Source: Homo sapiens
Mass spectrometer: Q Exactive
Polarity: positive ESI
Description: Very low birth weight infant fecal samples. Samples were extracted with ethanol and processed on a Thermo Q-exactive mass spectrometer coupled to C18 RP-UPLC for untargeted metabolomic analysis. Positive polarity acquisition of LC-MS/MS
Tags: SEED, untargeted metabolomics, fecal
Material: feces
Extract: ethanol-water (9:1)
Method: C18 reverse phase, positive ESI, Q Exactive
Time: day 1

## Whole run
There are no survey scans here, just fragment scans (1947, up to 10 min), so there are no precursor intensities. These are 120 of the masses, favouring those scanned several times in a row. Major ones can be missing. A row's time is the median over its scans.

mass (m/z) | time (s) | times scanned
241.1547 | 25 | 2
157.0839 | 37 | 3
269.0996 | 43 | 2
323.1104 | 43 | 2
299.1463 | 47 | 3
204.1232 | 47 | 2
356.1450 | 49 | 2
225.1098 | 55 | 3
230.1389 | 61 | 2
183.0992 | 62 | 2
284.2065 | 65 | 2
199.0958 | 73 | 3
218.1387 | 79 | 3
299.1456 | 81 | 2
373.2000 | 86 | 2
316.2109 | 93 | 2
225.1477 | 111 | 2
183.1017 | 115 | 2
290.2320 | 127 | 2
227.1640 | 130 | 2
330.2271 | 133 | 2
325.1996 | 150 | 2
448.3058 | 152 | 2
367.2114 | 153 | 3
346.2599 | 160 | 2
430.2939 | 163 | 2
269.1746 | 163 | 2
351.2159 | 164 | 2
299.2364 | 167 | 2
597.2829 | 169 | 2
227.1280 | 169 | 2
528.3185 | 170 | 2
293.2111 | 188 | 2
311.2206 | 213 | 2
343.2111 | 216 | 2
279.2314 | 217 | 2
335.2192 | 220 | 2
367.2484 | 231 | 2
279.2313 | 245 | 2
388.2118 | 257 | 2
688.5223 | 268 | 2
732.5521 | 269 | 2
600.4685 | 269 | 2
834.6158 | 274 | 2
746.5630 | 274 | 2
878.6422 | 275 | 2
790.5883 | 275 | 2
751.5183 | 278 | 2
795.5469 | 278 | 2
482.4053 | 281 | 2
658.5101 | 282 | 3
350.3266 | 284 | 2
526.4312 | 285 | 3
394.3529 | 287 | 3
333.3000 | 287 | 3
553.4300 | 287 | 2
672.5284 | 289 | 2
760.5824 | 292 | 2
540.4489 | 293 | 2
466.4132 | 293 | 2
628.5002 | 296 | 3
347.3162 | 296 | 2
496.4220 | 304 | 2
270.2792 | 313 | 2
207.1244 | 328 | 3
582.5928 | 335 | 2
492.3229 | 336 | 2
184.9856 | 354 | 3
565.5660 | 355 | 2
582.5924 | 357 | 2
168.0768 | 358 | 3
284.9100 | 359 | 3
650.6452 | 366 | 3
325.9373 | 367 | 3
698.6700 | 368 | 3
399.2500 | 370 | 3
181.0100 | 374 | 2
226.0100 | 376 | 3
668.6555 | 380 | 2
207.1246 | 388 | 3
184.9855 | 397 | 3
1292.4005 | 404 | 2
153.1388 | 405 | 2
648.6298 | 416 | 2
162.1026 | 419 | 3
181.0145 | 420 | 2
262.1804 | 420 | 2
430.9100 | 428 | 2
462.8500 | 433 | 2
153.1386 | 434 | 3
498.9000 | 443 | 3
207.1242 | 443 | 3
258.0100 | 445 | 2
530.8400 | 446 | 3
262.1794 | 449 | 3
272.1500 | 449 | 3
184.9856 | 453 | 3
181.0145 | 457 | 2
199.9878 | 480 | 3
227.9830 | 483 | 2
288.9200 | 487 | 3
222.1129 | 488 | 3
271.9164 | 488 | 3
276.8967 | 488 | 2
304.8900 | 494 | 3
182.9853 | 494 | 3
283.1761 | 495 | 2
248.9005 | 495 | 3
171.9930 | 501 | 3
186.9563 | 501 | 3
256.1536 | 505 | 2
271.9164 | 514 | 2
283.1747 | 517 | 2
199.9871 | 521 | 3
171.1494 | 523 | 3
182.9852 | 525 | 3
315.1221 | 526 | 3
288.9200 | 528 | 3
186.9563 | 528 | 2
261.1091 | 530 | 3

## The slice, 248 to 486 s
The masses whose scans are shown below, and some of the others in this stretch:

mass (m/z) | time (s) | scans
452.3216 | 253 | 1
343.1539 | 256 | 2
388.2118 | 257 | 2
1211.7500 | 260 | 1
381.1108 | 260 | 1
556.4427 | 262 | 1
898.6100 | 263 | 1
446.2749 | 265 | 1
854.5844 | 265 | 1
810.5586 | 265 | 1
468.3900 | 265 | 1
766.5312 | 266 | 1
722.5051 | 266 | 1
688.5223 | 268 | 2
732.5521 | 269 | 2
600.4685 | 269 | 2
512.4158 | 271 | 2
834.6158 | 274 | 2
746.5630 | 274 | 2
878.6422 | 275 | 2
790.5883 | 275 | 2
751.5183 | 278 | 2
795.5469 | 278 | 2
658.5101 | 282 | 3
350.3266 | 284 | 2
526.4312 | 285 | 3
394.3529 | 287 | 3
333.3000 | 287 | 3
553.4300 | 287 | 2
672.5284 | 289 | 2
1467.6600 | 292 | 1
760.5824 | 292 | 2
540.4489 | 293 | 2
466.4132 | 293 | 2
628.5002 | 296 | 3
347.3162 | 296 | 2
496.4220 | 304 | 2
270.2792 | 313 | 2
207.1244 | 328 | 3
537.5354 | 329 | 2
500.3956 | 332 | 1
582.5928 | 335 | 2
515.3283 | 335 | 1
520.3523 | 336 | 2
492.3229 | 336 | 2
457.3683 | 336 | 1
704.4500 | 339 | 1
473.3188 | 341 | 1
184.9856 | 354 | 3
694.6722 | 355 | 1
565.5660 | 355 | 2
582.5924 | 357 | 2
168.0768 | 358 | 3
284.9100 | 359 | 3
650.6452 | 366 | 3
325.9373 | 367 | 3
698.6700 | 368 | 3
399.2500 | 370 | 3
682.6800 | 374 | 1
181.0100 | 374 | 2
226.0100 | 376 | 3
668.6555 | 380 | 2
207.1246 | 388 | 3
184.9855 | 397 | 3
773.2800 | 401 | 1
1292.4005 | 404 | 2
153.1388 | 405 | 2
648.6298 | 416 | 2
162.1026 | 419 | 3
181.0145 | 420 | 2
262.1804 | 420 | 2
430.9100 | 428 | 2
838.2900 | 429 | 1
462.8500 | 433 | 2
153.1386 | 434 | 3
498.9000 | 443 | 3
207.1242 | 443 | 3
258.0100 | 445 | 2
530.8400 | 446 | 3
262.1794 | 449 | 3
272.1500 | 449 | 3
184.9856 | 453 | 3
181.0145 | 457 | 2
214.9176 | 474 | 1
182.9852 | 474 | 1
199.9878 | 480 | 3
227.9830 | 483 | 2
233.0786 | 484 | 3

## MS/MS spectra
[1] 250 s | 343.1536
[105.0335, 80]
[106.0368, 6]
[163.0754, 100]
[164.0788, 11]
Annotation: [M+H]+ of C20H22O5; best candidate, uncertain: Di(propylene glycol) dibenzoate, CC(COCC(C)OC(=O)c1ccccc1)OC(=O)c1ccccc1. Class: Benzene and substituted derivatives.
Ranked candidates for C20H22O5 [M+H]+:
Di(propylene glycol) dibenzoate, CC(COCC(C)OC(=O)c1ccccc1)OC(=O)c1ccccc1 0.61
2-(2-benzoyloxypropoxy)propyl benzoate, CC(COC(=O)c1ccccc1)OCC(C)OC(=O)c1ccccc1 0.11
3-(3-benzoyloxypropoxy)propyl benzoate, O=C(OCCCOCCCOC(=O)c1ccccc1)c1ccccc1 0.10
2-(1-benzoyloxypropan-2-yloxy)propyl benzoate, CC(COC(=O)c1ccccc1)OC(C)COC(=O)c1ccccc1 0.09
other 0.09
Assigned peaks:
105.0335 C7H5O+
163.0754 C10H11O2+

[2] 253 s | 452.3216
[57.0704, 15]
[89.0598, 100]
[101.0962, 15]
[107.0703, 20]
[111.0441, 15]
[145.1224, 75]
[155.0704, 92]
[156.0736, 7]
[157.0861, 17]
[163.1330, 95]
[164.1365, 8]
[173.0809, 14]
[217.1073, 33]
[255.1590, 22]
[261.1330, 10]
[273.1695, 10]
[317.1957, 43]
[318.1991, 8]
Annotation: [M+NH4]+ of C22H42O8, probably Bis[2-(2-butoxyethoxy)ethyl] hexandioate, CCCCOCCOCCOC(=O)CCCCC(=O)OCCOCCOCCCC.
Ranked candidates for C22H42O8 [M+NH4]+:
Bis[2-(2-butoxyethoxy)ethyl] hexandioate, CCCCOCCOCCOC(=O)CCCCC(=O)OCCOCCOCCCC 0.71
bis[2-(2-butoxyethoxy)ethyl] 2-propylpropanedioate, CCCCOCCOCCOC(=O)C(CCC)C(=O)OCCOCCOCCCC 0.03
other 0.26
Assigned peaks:
57.0704 C4H9+ (*CCCC)
89.0598 C4H9O2+
101.0962 C6H13O+ (*CCOCCCC)
107.0703 C4H11O3+
111.0441 C6H7O2+
145.1224 C8H17O2+ (*CCOCCOCCCC)
155.0704 C8H11O3+
157.0861 C8H13O3+
163.1330 C8H19O3+ (*OCCOCCOCCCC)
173.0809 C8H13O4+
217.1073 C10H17O5+

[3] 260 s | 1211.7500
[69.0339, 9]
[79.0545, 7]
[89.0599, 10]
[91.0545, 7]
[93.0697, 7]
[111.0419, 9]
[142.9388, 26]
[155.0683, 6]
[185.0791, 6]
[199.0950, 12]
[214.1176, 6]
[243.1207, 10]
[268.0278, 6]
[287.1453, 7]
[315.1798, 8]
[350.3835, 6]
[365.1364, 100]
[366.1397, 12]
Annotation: [M+Na]+ of C59H112O23; best candidate, uncertain: CCCCCCCCCc1ccc(OCCOCCOCCOCCOCCOCCOCCOCCOCCOCCOCCOCCOCCOCCOCCOCCOCCOCCOCCOCCOCCOCCO)cc1. This ion alone may not settle the call.
Assigned peaks:
69.0339 C4H5O+
79.0545 C6H7+
89.0599 C4H9O2+
91.0545 C7H7+
93.0697 C7H9+
111.0419 C4H8NaO2+
155.0683 C6H12NaO3+
185.0791 C7H14NaO4+
199.0950 C8H16NaO4+
243.1207 C10H20NaO5+
287.1453 C12H24NaO6+
315.1798 C16H27O6+

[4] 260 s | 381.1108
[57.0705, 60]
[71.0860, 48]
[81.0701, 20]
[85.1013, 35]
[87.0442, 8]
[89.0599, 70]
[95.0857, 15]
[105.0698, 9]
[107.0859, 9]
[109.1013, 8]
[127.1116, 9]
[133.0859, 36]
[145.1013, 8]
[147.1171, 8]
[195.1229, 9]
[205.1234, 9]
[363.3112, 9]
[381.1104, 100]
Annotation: Small ions: 147.1171 C11H15+, 145.1013 C11H13+, 109.1013 C8H13+, 107.0859 C8H11+, 105.0698 C8H9+, 95.0857 C7H11+, 89.0599 C4H9O2+, 87.0442 C4H7O2+, 85.1013 C6H13+, 81.0701 C6H9+, 71.0860 C5H11+, 57.0705 C4H9+. Often a marker: 89.0599 (polyethylene glycol unit); isomers are possible. Ranked ion formulas (unconfirmed): C17H21N2O6S+ 0.21. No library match.

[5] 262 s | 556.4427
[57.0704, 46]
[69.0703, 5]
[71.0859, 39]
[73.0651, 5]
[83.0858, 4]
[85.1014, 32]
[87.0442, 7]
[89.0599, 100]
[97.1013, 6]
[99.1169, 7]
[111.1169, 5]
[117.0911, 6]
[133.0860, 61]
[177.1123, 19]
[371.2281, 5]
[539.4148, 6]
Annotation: Likely Octaethylene glycol monododecyl ether, CCCCCCCCCCCCOCCOCCOCCOCCOCCOCCOCCOCCO or a close isomer (C28H58O9, [M+NH4]+). Class: Organooxygen compounds.
Assigned peaks:
57.0704 C4H9+
69.0703 C5H9+
71.0859 C5H11+
73.0651 C4H9O+
83.0858 C6H11+
85.1014 C6H13+
87.0442 C4H7O2+
89.0599 C4H9O2+
97.1013 C7H13+
99.1169 C7H15+
111.1169 C8H15+
117.0911 C6H13O2+
133.0860 C6H13O3+
177.1123 C8H17O4+
371.2281 C16H35O9+
539.4148 C28H59O9+

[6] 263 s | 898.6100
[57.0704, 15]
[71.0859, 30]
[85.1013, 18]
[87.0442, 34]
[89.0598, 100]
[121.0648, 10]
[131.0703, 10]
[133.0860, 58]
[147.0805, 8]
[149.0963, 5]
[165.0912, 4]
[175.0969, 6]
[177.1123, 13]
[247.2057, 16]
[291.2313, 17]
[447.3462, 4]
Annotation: [M+NH4]+ of C45H84O16; a weak lead is CCCCCCCCCc1ccc(OCCOCCOCCOCCOCCOCCOCCOCCOCCOCCOCCOCCOCCOCCOCCO)cc1 or something close to it.
Ranked candidates for C45H84O16 [M+NH4]+:
CCCCCCCCCc1ccc(OCCOCCOCCOCCOCCOCCOCCOCCOCCOCCOCCOCCOCCOCCOCCO)cc1 0.39
CCC(C)CCC(CC)c1ccc(OCCOCCOCCOCCOCCOCCOCCOCCOCCOCCOCCOCCOCCOCCOCCO)cc1 0.04
other 0.57
Assigned peaks:
57.0704 C4H9+
71.0859 C5H11+
85.1013 C6H13+
87.0442 C4H7O2+
89.0598 C4H9O2+
121.0648 C8H9O+
131.0703 C6H11O3+
133.0860 C6H13O3+
147.0805 C10H11O+
149.0963 C10H13O+
165.0912 C10H13O2+
175.0969 C8H15O4+
177.1123 C8H17O4+
247.2057 C17H27O+
291.2313 C19H31O2+
447.3462 C28H47O4+

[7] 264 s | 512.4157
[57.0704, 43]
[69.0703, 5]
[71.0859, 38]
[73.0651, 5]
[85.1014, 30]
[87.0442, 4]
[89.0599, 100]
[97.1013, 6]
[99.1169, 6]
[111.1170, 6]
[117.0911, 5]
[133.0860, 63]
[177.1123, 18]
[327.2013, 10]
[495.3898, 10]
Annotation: [M+NH4]+ of C26H54O8; a weak lead is Dodecylheptaglycol, CCCCCCCCCCCCOCCOCCOCCOCCOCCOCCOCCO or something close to it. Class: Organooxygen compounds.
Assigned peaks:
57.0704 C4H9+
69.0703 C5H9+
71.0859 C5H11+
73.0651 C4H9O+
85.1014 C6H13+
87.0442 C4H7O2+
89.0599 C4H9O2+
97.1013 C7H13+
99.1169 C7H15+
111.1170 C8H15+
117.0911 C6H13O2+
133.0860 C6H13O3+
177.1123 C8H17O4+
327.2013 C14H31O8+
495.3898 C26H55O8+

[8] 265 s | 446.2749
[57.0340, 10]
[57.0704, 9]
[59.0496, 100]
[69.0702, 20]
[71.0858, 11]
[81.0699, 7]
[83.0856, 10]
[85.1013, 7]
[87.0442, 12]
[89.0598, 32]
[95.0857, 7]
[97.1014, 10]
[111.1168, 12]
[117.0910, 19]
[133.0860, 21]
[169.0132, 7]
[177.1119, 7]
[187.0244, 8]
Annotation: Tentative composition C22H40NO8+.
Assigned peaks:
57.0340 C3H5O+
57.0704 C4H9+
59.0496 C3H7O+
69.0702 C5H9+
71.0858 C5H11+
81.0699 C6H9+
83.0856 C6H11+
85.1013 C6H13+
87.0442 C4H7O2+
89.0598 C4H9O2+
95.0857 C7H11+
97.1014 C7H13+
111.1168 C8H15+
117.0910 C6H13O2+
133.0860 C6H13O3+
169.0132 C7H5O5+
177.1119 C8H17O4+
187.0244 C7H7O6+

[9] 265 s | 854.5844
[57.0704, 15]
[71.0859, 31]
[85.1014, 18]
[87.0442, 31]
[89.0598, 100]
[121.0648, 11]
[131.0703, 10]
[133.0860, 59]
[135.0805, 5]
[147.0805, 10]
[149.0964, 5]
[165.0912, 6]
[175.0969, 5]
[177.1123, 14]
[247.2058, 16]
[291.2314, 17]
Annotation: [M+NH4]+ of C43H80O15; a weak lead is CCCCCCCCCc1ccc(OCCOCCOCCOCCOCCOCCOCCOCCOCCOCCOCCOCCOCCOCCO)cc1 or something close to it. Class: Phenol ethers.
Ranked candidates for C43H80O15 [M+NH4]+:
CCCCCCCCCc1ccc(OCCOCCOCCOCCOCCOCCOCCOCCOCCOCCOCCOCCOCCOCCO)cc1 0.33
CCC(C)CCC(CC)c1ccc(OCCOCCOCCOCCOCCOCCOCCOCCOCCOCCOCCOCCOCCOCCO)cc1 0.06
CCCCCCC(C)(C)c1ccc(OCCOCCOCCOCCOCCOCCOCCOCCOCCOCCOCCOCCOCCOCCO)cc1 0.04
other 0.57
Assigned peaks:
57.0704 C4H9+
71.0859 C5H11+
85.1014 C6H13+
87.0442 C4H7O2+
89.0598 C4H9O2+
121.0648 C8H9O+
131.0703 C6H11O3+
133.0860 C6H13O3+
135.0805 C9H11O+
147.0805 C10H11O+
149.0964 C10H13O+
165.0912 C10H13O2+
175.0969 C8H15O4+
177.1123 C8H17O4+
247.2058 C17H27O+
291.2314 C19H31O2+

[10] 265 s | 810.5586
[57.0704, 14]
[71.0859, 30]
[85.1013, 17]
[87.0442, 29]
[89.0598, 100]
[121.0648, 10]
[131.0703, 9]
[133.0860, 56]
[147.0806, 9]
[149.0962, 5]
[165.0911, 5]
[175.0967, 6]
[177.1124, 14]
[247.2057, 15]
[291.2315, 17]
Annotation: [M+NH4]+ of C41H76O14; a weak lead is CCCCCCCCCc1ccc(OCCOCCOCCOCCOCCOCCOCCOCCOCCOCCOCCOCCOCCO)cc1 or something close to it.
Ranked candidates for C41H76O14 [M+NH4]+:
CCCCCCCCCc1ccc(OCCOCCOCCOCCOCCOCCOCCOCCOCCOCCOCCOCCOCCO)cc1 0.23
CCCCCCC(C)(C)c1ccc(OCCOCCOCCOCCOCCOCCOCCOCCOCCOCCOCCOCCOCCO)cc1 0.05
CCC(C)CCC(CC)c1ccc(OCCOCCOCCOCCOCCOCCOCCOCCOCCOCCOCCOCCOCCO)cc1 0.05
CCCCCC(C)(CC)c1ccc(OCCOCCOCCOCCOCCOCCOCCOCCOCCOCCOCCOCCOCCO)cc1 0.03
other 0.64
Assigned peaks:
57.0704 C4H9+
71.0859 C5H11+
85.1013 C6H13+
87.0442 C4H7O2+
89.0598 C4H9O2+
121.0648 C8H9O+
131.0703 C6H11O3+
133.0860 C6H13O3+
147.0806 C10H11O+
149.0962 C10H13O+
165.0911 C10H13O2+
175.0967 C8H15O4+
177.1124 C8H17O4+
247.2057 C17H27O+
291.2315 C19H31O2+

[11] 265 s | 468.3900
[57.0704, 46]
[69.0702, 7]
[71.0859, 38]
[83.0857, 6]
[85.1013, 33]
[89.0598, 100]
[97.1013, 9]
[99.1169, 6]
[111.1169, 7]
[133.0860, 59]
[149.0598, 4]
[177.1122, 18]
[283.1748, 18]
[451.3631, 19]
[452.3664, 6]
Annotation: [M+NH4]+ of C24H50O7; a weak lead is Hexaethylene glycol monododecyl ether, CCCCCCCCCCCCOCCOCCOCCOCCOCCOCCO or something close to it. Class: Organooxygen compounds.
Assigned peaks:
57.0704 C4H9+
69.0702 C5H9+
71.0859 C5H11+
83.0857 C6H11+
85.1013 C6H13+
97.1013 C7H13+
99.1169 C7H15+
111.1169 C8H15+
149.0598 C9H9O2+
283.1748 C12H27O7+
451.3631 C24H51O7+

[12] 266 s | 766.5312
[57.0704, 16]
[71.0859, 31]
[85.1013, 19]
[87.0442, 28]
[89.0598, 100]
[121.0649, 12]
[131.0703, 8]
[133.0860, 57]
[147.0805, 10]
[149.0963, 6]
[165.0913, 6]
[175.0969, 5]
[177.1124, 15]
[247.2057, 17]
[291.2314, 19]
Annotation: [M+NH4]+ of C39H72O13; a weak lead is CCCCCCCCCc1ccc(OCCOCCOCCOCCOCCOCCOCCOCCOCCOCCOCCOCCO)cc1 or something close to it.
Ranked candidates for C39H72O13 [M+NH4]+:
CCCCCCCCCc1ccc(OCCOCCOCCOCCOCCOCCOCCOCCOCCOCCOCCOCCO)cc1 0.33
CCCCCCC(C)(C)c1ccc(OCCOCCOCCOCCOCCOCCOCCOCCOCCOCCOCCOCCO)cc1 0.04
other 0.63
Assigned peaks:
57.0704 C4H9+
71.0859 C5H11+
85.1013 C6H13+
87.0442 C4H7O2+
89.0598 C4H9O2+
121.0649 C8H9O+
131.0703 C6H11O3+
133.0860 C6H13O3+
147.0805 C10H11O+
149.0963 C10H13O+
165.0913 C10H13O2+
175.0969 C8H15O4+
177.1124 C8H17O4+
247.2057 C17H27O+
291.2314 C19H31O2+

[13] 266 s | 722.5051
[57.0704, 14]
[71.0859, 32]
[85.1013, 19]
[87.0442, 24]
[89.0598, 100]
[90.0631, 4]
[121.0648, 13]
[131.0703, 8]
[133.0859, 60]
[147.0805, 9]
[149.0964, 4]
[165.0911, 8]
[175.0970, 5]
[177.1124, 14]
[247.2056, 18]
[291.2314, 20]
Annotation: [M+NH4]+ of C37H68O12; a weak lead is CCCCCCCCCc1ccc(OCCOCCOCCOCCOCCOCCOCCOCCOCCOCCOCCO)cc1 or something close to it. Class: Phenol ethers.
Ranked candidates for C37H68O12 [M+NH4]+:
CCCCCCCCCc1ccc(OCCOCCOCCOCCOCCOCCOCCOCCOCCOCCOCCO)cc1 0.37
CCCCCCC(C)(C)c1ccc(OCCOCCOCCOCCOCCOCCOCCOCCOCCOCCOCCO)cc1 0.11
CCC(C)CCC(CC)c1ccc(OCCOCCOCCOCCOCCOCCOCCOCCOCCOCCOCCO)cc1 0.06
other 0.46
Assigned peaks:
57.0704 C4H9+
71.0859 C5H11+
85.1013 C6H13+
87.0442 C4H7O2+
89.0598 C4H9O2+
121.0648 C8H9O+
131.0703 C6H11O3+
133.0859 C6H13O3+
147.0805 C10H11O+
149.0964 C10H13O+
165.0911 C10H13O2+
175.0970 C8H15O4+
177.1124 C8H17O4+
247.2056 C17H27O+
291.2314 C19H31O2+

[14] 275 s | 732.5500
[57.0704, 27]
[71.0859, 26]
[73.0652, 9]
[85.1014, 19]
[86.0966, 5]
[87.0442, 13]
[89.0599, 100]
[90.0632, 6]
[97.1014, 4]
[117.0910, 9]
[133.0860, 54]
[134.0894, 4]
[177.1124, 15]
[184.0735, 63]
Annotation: Lipid: PC 32:1 (C40H78NO8P, [M+H]+).
Assigned peaks:
57.0704 C4H9+
71.0859 C5H11+
73.0652 C4H9O+
85.1014 C6H13+
86.0966 C5H12N+
87.0442 C4H7O2+
97.1014 C7H13+
117.0910 C6H13O2+
184.0735 C5H15NO4P+

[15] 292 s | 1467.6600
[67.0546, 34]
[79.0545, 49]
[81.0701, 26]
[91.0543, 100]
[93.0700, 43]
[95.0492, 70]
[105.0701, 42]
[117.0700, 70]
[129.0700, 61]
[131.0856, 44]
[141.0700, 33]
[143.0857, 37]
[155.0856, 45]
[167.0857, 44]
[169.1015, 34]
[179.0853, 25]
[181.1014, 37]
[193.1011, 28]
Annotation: Small ions: 169.1015 C13H13+, 155.0856 C12H11+, 143.0857 C11H11+, 141.0700 C11H9+, 131.0856 C10H11+, 129.0700 C10H9+, 117.0700 C9H9+, 105.0701 C8H9+, 95.0492 C6H7O+, 93.0700 C7H9+, 91.0543 C7H7+, 81.0701 C6H9+, 79.0545 C6H7+, 67.0546 C5H7+. Often a marker: 91.0543 (benzyl or tropylium); isomers are possible. Formula: undetermined. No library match.

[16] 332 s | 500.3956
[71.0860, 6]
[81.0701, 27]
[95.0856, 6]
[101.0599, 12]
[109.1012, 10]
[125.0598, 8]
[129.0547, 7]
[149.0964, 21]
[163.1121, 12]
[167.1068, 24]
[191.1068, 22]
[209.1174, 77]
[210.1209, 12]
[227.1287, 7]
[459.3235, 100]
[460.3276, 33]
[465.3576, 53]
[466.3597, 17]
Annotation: C28H54NO6+; most likely C28H50O6 as [M+NH4]+. No structure assigned.
Assigned peaks:
71.0860 C5H11+
81.0701 C6H9+
95.0856 C7H11+
101.0599 C5H9O2+
109.1012 C8H13+
125.0598 C7H9O2+
129.0547 C6H9O3+
149.0964 C10H13O+
163.1121 C11H15O+
167.1068 C10H15O2+
191.1068 C12H15O2+
209.1174 C12H17O3+
227.1287 C12H19O4+
465.3576 C28H49O5+

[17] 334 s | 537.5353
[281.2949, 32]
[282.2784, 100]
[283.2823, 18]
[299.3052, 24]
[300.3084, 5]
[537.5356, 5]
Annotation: [M+H]+ of C34H68N2O2; a weak lead is N-[2-(hexadecanoylamino)ethyl]hexadecanamide, CCCCCCCCCCCCCCCC(=O)NCCNC(=O)CCCCCCCCCCCCCCC or something close to it. Class: Fatty Acyls.
Assigned peaks:
281.2949 C18H37N2+
282.2784 C18H36NO+
299.3052 C18H39N2O+
537.5356 C34H69N2O2+ (precursor)

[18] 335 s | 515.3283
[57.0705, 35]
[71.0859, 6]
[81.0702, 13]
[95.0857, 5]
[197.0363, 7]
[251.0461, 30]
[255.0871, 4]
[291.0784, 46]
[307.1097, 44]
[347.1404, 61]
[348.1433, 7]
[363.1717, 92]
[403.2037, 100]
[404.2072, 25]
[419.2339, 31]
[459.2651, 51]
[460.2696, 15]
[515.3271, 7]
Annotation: C31H48O4P+; most likely C31H47O4P as [M+H]+. No structure assigned.
Ranked candidates for C31H47O4P [M+H]+:
C=C(C)OP(=O)(Oc1ccc(C(C)(C)C)cc1C(C)(C)C)Oc1ccc(C(C)(C)C)cc1C(C)(C)C (in silico) 0.15
CC=COP(=O)(Oc1ccc(C(C)(C)C)cc1C(C)(C)C)Oc1ccc(C(C)(C)C)cc1C(C)(C)C (in silico) 0.03
other 0.82
Assigned peaks:
57.0705 C4H9+
71.0859 C5H11+
81.0702 C6H9+
95.0857 C7H11+
197.0363 C9H10O3P+
251.0461 C12H12O4P+
291.0784 C15H16O4P+
307.1097 C16H20O4P+
347.1404 C19H24O4P+
363.1717 C20H28O4P+
403.2037 C23H32O4P+
419.2339 C24H36O4P+
459.2651 C27H40O4P+
515.3271 C31H48O4P+ (precursor)

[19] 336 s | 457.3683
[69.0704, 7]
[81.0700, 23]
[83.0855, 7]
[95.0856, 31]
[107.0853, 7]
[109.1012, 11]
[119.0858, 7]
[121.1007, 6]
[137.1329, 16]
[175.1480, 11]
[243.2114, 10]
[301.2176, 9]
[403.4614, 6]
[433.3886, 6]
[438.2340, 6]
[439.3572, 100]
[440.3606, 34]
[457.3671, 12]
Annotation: [M+H]+ of C30H48O3, probably Bryonolic acid, CC1(C(=O)O)CCC2(C)CCC3(C)C4=C(CCC3(C)C2C1)C1(C)CCC(O)C(C)(C)C1CC4. Class: Organooxygen compounds.
Ranked candidates for C30H48O3 [M+H]+:
Bryonolic acid, CC1(C(=O)O)CCC2(C)CCC3(C)C4=C(CCC3(C)C2C1)C1(C)CCC(O)C(C)(C)C1CC4 0.71
Masticadienolic acid, CC(=CCCC(C)C1CCC2(C)C3=CCC4C(C)(C)C(O)CCC4(C)C3CCC12C)C(=O)O 0.03
other 0.26
Assigned peaks:
69.0704 C5H9+
81.0700 C6H9+
83.0855 C6H11+
95.0856 C7H11+
107.0853 C8H11+
109.1012 C8H13+
119.0858 C9H11+
121.1007 C9H13+
137.1329 C10H17+
175.1480 C13H19+
243.2114 C18H27+
301.2176 C20H29O2+
439.3572 C30H47O2+
457.3671 C30H49O3+ (precursor)

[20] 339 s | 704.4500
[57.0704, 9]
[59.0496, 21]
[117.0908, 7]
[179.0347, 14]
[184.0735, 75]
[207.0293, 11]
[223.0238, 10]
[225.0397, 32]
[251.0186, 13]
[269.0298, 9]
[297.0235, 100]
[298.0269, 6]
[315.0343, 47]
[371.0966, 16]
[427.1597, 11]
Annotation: Ranked ion formulas (unconfirmed): C36H67NO10P+ 0.53. If C36H67NO10P+: assigned product ions: 251.0186 C11H7O7+, 225.0397 C10H9O6+, 223.0238 C10H7O6+, 207.0293 C10H7O5+, 184.0735 C5H15NO4P+, 179.0347 C9H7O4+, 117.0908 C6H13O2+, 59.0496 C3H7O+, 57.0704 C4H9+. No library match.

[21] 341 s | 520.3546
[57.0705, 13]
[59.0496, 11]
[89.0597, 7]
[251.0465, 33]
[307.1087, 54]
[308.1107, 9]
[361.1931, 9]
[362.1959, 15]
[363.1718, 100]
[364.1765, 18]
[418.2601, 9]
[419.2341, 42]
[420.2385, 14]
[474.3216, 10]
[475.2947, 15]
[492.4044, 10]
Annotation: [M+NH4]+ of C30H47O4P; best candidate, uncertain: bis(2,4-ditert-butylphenyl) ethyl phosphate, CCOP(=O)(Oc1ccc(C(C)(C)C)cc1C(C)(C)C)Oc1ccc(C(C)(C)C)cc1C(C)(C)C.
Ranked candidates for C30H47O4P [M+NH4]+:
bis(2,4-ditert-butylphenyl) ethyl phosphate, CCOP(=O)(Oc1ccc(C(C)(C)C)cc1C(C)(C)C)Oc1ccc(C(C)(C)C)cc1C(C)(C)C 0.64
other 0.36
Assigned peaks:
57.0705 C4H9+
59.0496 C3H7O+
251.0465 C12H12O4P+
307.1087 C16H20O4P+
361.1931 C21H30O3P+
363.1718 C20H28O4P+
419.2341 C24H36O4P+

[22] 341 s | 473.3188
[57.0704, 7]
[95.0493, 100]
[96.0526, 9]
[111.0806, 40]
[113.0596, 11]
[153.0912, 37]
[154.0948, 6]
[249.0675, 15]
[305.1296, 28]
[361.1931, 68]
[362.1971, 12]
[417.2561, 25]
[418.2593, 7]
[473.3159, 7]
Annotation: The ion is C29H46O3P+. A better scan would help confirm this.

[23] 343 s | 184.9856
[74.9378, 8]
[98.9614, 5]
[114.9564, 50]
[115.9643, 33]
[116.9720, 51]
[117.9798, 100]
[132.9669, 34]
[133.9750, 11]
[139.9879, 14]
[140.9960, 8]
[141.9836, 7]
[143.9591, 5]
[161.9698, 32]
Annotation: Likely inorganic or metal-containing ion.

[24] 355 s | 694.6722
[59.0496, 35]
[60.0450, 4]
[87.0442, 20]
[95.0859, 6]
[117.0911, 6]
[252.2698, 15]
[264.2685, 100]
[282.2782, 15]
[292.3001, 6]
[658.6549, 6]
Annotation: [M+H]+ of Cer 44:1;O3, C44H87NO4.
Assigned peaks:
59.0496 C3H7O+
60.0450 C2H6NO+
87.0442 C4H7O2+
95.0859 C7H11+
117.0911 C6H13O2+
252.2698 C17H34N+
264.2685 C18H34N+
282.2782 C18H36NO+
292.3001 C20H38N+

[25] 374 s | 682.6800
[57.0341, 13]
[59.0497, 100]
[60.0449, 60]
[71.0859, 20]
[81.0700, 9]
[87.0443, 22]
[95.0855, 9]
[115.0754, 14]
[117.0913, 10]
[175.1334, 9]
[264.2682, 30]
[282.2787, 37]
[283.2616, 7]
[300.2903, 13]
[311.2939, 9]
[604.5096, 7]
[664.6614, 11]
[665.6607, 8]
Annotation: Small ions: 117.0913 C6H13O2+, 95.0855 C7H11+, 87.0443 C4H7O2+, 81.0700 C6H9+, 71.0859 C5H11+, 60.0449 C2H6NO+, 59.0497 C3H7O+, 57.0341 C3H5O+. Formula: undetermined. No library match.

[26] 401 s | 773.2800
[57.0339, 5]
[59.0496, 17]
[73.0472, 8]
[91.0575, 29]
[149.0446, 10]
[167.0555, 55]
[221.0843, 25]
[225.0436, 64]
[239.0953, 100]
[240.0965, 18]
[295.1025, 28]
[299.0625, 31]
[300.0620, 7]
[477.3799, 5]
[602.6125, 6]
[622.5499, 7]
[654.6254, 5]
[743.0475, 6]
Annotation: Likely siloxane background ion.

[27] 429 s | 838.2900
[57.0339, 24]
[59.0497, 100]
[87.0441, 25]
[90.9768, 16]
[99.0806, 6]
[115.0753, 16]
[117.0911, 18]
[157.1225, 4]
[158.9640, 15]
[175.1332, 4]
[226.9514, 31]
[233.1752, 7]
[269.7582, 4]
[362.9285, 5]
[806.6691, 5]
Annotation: Small ions: 117.0911 C6H13O2+, 99.0806 C6H11O+, 87.0441 C4H7O2+, 59.0497 C3H7O+, 57.0339 C3H5O+. Formula: undetermined. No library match.

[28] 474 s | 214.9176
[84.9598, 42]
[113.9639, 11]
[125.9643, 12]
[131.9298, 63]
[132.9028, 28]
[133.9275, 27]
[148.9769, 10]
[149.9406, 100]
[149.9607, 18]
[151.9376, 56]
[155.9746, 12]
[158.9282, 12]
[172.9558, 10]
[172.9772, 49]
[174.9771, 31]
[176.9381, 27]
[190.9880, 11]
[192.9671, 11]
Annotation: Likely inorganic or metal-containing ion.

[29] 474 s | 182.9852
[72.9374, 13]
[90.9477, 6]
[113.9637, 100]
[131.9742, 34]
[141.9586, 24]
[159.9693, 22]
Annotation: Likely inorganic or metal-containing ion.

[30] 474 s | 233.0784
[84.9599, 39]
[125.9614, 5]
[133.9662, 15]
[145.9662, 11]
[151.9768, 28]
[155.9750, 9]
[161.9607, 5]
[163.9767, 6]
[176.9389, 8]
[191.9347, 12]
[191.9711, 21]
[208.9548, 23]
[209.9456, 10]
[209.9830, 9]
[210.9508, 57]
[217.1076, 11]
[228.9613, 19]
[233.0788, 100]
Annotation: Likely inorganic or metal-containing ion.

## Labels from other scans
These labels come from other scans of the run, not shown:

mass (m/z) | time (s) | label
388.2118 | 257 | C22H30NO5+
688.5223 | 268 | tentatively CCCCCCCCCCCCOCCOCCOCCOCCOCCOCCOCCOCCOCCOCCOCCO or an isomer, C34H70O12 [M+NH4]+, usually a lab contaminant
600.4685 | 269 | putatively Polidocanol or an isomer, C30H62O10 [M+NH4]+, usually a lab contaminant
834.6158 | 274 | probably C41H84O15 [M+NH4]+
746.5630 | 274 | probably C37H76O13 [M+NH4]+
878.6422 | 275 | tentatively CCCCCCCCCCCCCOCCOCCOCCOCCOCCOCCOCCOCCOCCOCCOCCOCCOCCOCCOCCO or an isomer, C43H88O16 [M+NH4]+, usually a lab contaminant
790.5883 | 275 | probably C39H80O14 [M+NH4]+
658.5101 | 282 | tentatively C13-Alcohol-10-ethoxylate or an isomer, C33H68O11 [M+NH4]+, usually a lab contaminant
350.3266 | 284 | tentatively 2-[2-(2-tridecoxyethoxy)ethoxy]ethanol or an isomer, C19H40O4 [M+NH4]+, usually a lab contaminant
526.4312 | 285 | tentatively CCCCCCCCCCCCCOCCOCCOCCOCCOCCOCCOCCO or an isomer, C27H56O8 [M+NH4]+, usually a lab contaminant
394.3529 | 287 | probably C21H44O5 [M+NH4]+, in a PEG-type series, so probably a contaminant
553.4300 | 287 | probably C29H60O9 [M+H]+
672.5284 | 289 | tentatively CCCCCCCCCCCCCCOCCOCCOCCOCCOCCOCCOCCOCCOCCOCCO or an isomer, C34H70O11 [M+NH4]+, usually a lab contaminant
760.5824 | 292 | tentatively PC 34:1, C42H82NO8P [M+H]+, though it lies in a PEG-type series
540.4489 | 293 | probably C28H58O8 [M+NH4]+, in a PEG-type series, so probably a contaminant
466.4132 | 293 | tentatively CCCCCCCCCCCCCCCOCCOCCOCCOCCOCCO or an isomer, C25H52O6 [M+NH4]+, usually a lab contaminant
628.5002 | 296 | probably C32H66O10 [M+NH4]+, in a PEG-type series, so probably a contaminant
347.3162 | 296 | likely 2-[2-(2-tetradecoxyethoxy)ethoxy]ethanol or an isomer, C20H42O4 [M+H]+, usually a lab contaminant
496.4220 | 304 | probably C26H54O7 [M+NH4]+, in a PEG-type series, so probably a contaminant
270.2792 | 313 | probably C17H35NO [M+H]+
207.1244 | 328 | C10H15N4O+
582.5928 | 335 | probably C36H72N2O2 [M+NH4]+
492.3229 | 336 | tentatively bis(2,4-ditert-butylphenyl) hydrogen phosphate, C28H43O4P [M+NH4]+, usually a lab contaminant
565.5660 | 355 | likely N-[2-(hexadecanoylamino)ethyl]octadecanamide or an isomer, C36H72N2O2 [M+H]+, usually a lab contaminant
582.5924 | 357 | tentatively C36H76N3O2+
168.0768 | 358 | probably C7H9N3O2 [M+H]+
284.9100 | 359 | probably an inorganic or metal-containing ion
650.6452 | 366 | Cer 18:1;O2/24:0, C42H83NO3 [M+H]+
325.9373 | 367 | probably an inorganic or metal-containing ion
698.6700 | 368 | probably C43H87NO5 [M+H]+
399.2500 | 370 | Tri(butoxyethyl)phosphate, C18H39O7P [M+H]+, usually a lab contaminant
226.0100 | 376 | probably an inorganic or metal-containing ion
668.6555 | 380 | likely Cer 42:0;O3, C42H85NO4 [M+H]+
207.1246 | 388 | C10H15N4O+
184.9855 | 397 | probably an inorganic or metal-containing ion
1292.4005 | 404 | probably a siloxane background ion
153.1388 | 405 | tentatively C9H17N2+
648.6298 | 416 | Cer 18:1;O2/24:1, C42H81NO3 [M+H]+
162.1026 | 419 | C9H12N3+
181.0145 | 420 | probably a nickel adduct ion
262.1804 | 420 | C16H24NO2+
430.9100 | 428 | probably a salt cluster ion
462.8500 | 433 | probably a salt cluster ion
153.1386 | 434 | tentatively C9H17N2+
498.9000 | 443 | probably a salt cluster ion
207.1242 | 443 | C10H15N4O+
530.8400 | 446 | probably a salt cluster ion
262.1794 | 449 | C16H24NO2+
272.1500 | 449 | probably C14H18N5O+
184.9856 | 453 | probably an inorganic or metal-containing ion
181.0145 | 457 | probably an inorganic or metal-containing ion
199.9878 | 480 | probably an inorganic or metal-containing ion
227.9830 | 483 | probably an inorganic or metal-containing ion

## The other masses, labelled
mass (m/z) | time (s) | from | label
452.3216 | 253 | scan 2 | likely Bis[2-(2-butoxyethoxy)ethyl] hexandioate, C22H42O8 [M+NH4]+, usually a lab contaminant
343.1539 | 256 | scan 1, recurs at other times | tentatively Di(propylene glycol) dibenzoate, C20H22O5 [M+H]+, usually a lab contaminant (perhaps background, or a peak's tail)
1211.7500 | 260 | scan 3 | tentatively CCCCCCCCCc1ccc(OCCOCCOCCOCCOCCOCCOCCOCCOCCOCCOCCOCCOCCOCCOCCOCCOCCOCCOCCOCCOCCOCCO)cc1, C59H112O23 [M+Na]+, usually a lab contaminant
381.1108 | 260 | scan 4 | not assigned
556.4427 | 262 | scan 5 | likely Octaethylene glycol monododecyl ether or an isomer, C28H58O9 [M+NH4]+, usually a lab contaminant
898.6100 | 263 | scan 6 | tentatively CCCCCCCCCc1ccc(OCCOCCOCCOCCOCCOCCOCCOCCOCCOCCOCCOCCOCCOCCOCCO)cc1 or an isomer, C45H84O16 [M+NH4]+, usually a lab contaminant
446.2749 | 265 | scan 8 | tentatively C22H40NO8+
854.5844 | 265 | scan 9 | tentatively CCCCCCCCCc1ccc(OCCOCCOCCOCCOCCOCCOCCOCCOCCOCCOCCOCCOCCOCCO)cc1 or an isomer, C43H80O15 [M+NH4]+, usually a lab contaminant
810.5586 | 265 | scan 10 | tentatively CCCCCCCCCc1ccc(OCCOCCOCCOCCOCCOCCOCCOCCOCCOCCOCCOCCOCCO)cc1 or an isomer, C41H76O14 [M+NH4]+, usually a lab contaminant
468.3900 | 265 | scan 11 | tentatively Hexaethylene glycol monododecyl ether or an isomer, C24H50O7 [M+NH4]+, usually a lab contaminant
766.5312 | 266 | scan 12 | tentatively CCCCCCCCCc1ccc(OCCOCCOCCOCCOCCOCCOCCOCCOCCOCCOCCOCCO)cc1 or an isomer, C39H72O13 [M+NH4]+, usually a lab contaminant
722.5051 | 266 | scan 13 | tentatively CCCCCCCCCc1ccc(OCCOCCOCCOCCOCCOCCOCCOCCOCCOCCOCCO)cc1 or an isomer, C37H68O12 [M+NH4]+, usually a lab contaminant
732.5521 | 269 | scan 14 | PC 32:1, C40H78NO8P [M+H]+
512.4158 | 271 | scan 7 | tentatively Dodecylheptaglycol or an isomer, C26H54O8 [M+NH4]+, usually a lab contaminant
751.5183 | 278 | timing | probably [M+Na]+ of the molecule that gives 746.5630 (C37H76O13)
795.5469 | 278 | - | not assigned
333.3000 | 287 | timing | probably [M+H]+ of the molecule that gives 350.3266 (tentatively 2-[2-(2-tridecoxyethoxy)ethoxy]ethanol or an isomer), usually a lab contaminant
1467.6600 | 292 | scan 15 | not assigned
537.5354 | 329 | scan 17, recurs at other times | tentatively N-[2-(hexadecanoylamino)ethyl]hexadecanamide or an isomer, C34H68N2O2 [M+H]+, usually a lab contaminant (perhaps background, or a peak's tail)
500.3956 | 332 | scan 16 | probably C28H50O6 [M+NH4]+
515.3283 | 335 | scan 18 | probably C31H47O4P [M+H]+
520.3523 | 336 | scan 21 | tentatively bis(2,4-ditert-butylphenyl) ethyl phosphate, C30H47O4P [M+NH4]+, usually a lab contaminant
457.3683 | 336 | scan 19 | likely Bryonolic acid, C30H48O3 [M+H]+
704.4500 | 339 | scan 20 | not assigned
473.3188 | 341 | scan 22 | probably C29H46O3P+
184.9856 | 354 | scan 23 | probably an inorganic or metal-containing ion
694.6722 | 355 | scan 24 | Cer 44:1;O3, C44H87NO4 [M+H]+
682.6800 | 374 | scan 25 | not assigned
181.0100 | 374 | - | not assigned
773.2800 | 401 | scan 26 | probably a siloxane background ion
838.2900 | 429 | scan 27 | not assigned
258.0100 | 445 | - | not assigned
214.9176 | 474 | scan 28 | probably an inorganic or metal-containing ion
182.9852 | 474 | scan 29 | probably an inorganic or metal-containing ion
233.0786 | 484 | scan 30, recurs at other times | probably an inorganic or metal-containing ion (perhaps background, or a peak's tail)

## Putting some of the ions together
- At 274 s, 2 masses probably come from one molecule, C37H76O13: 746.5630 [M+NH4]+ and 751.5183 [M+Na]+.
- At 284 s, 2 masses probably come from one molecule, tentatively 2-[2-(2-tridecoxyethoxy)ethoxy]ethanol or an isomer (C19H40O4), usually a lab contaminant: 350.3266 [M+NH4]+ and 333.3000 [M+H]+.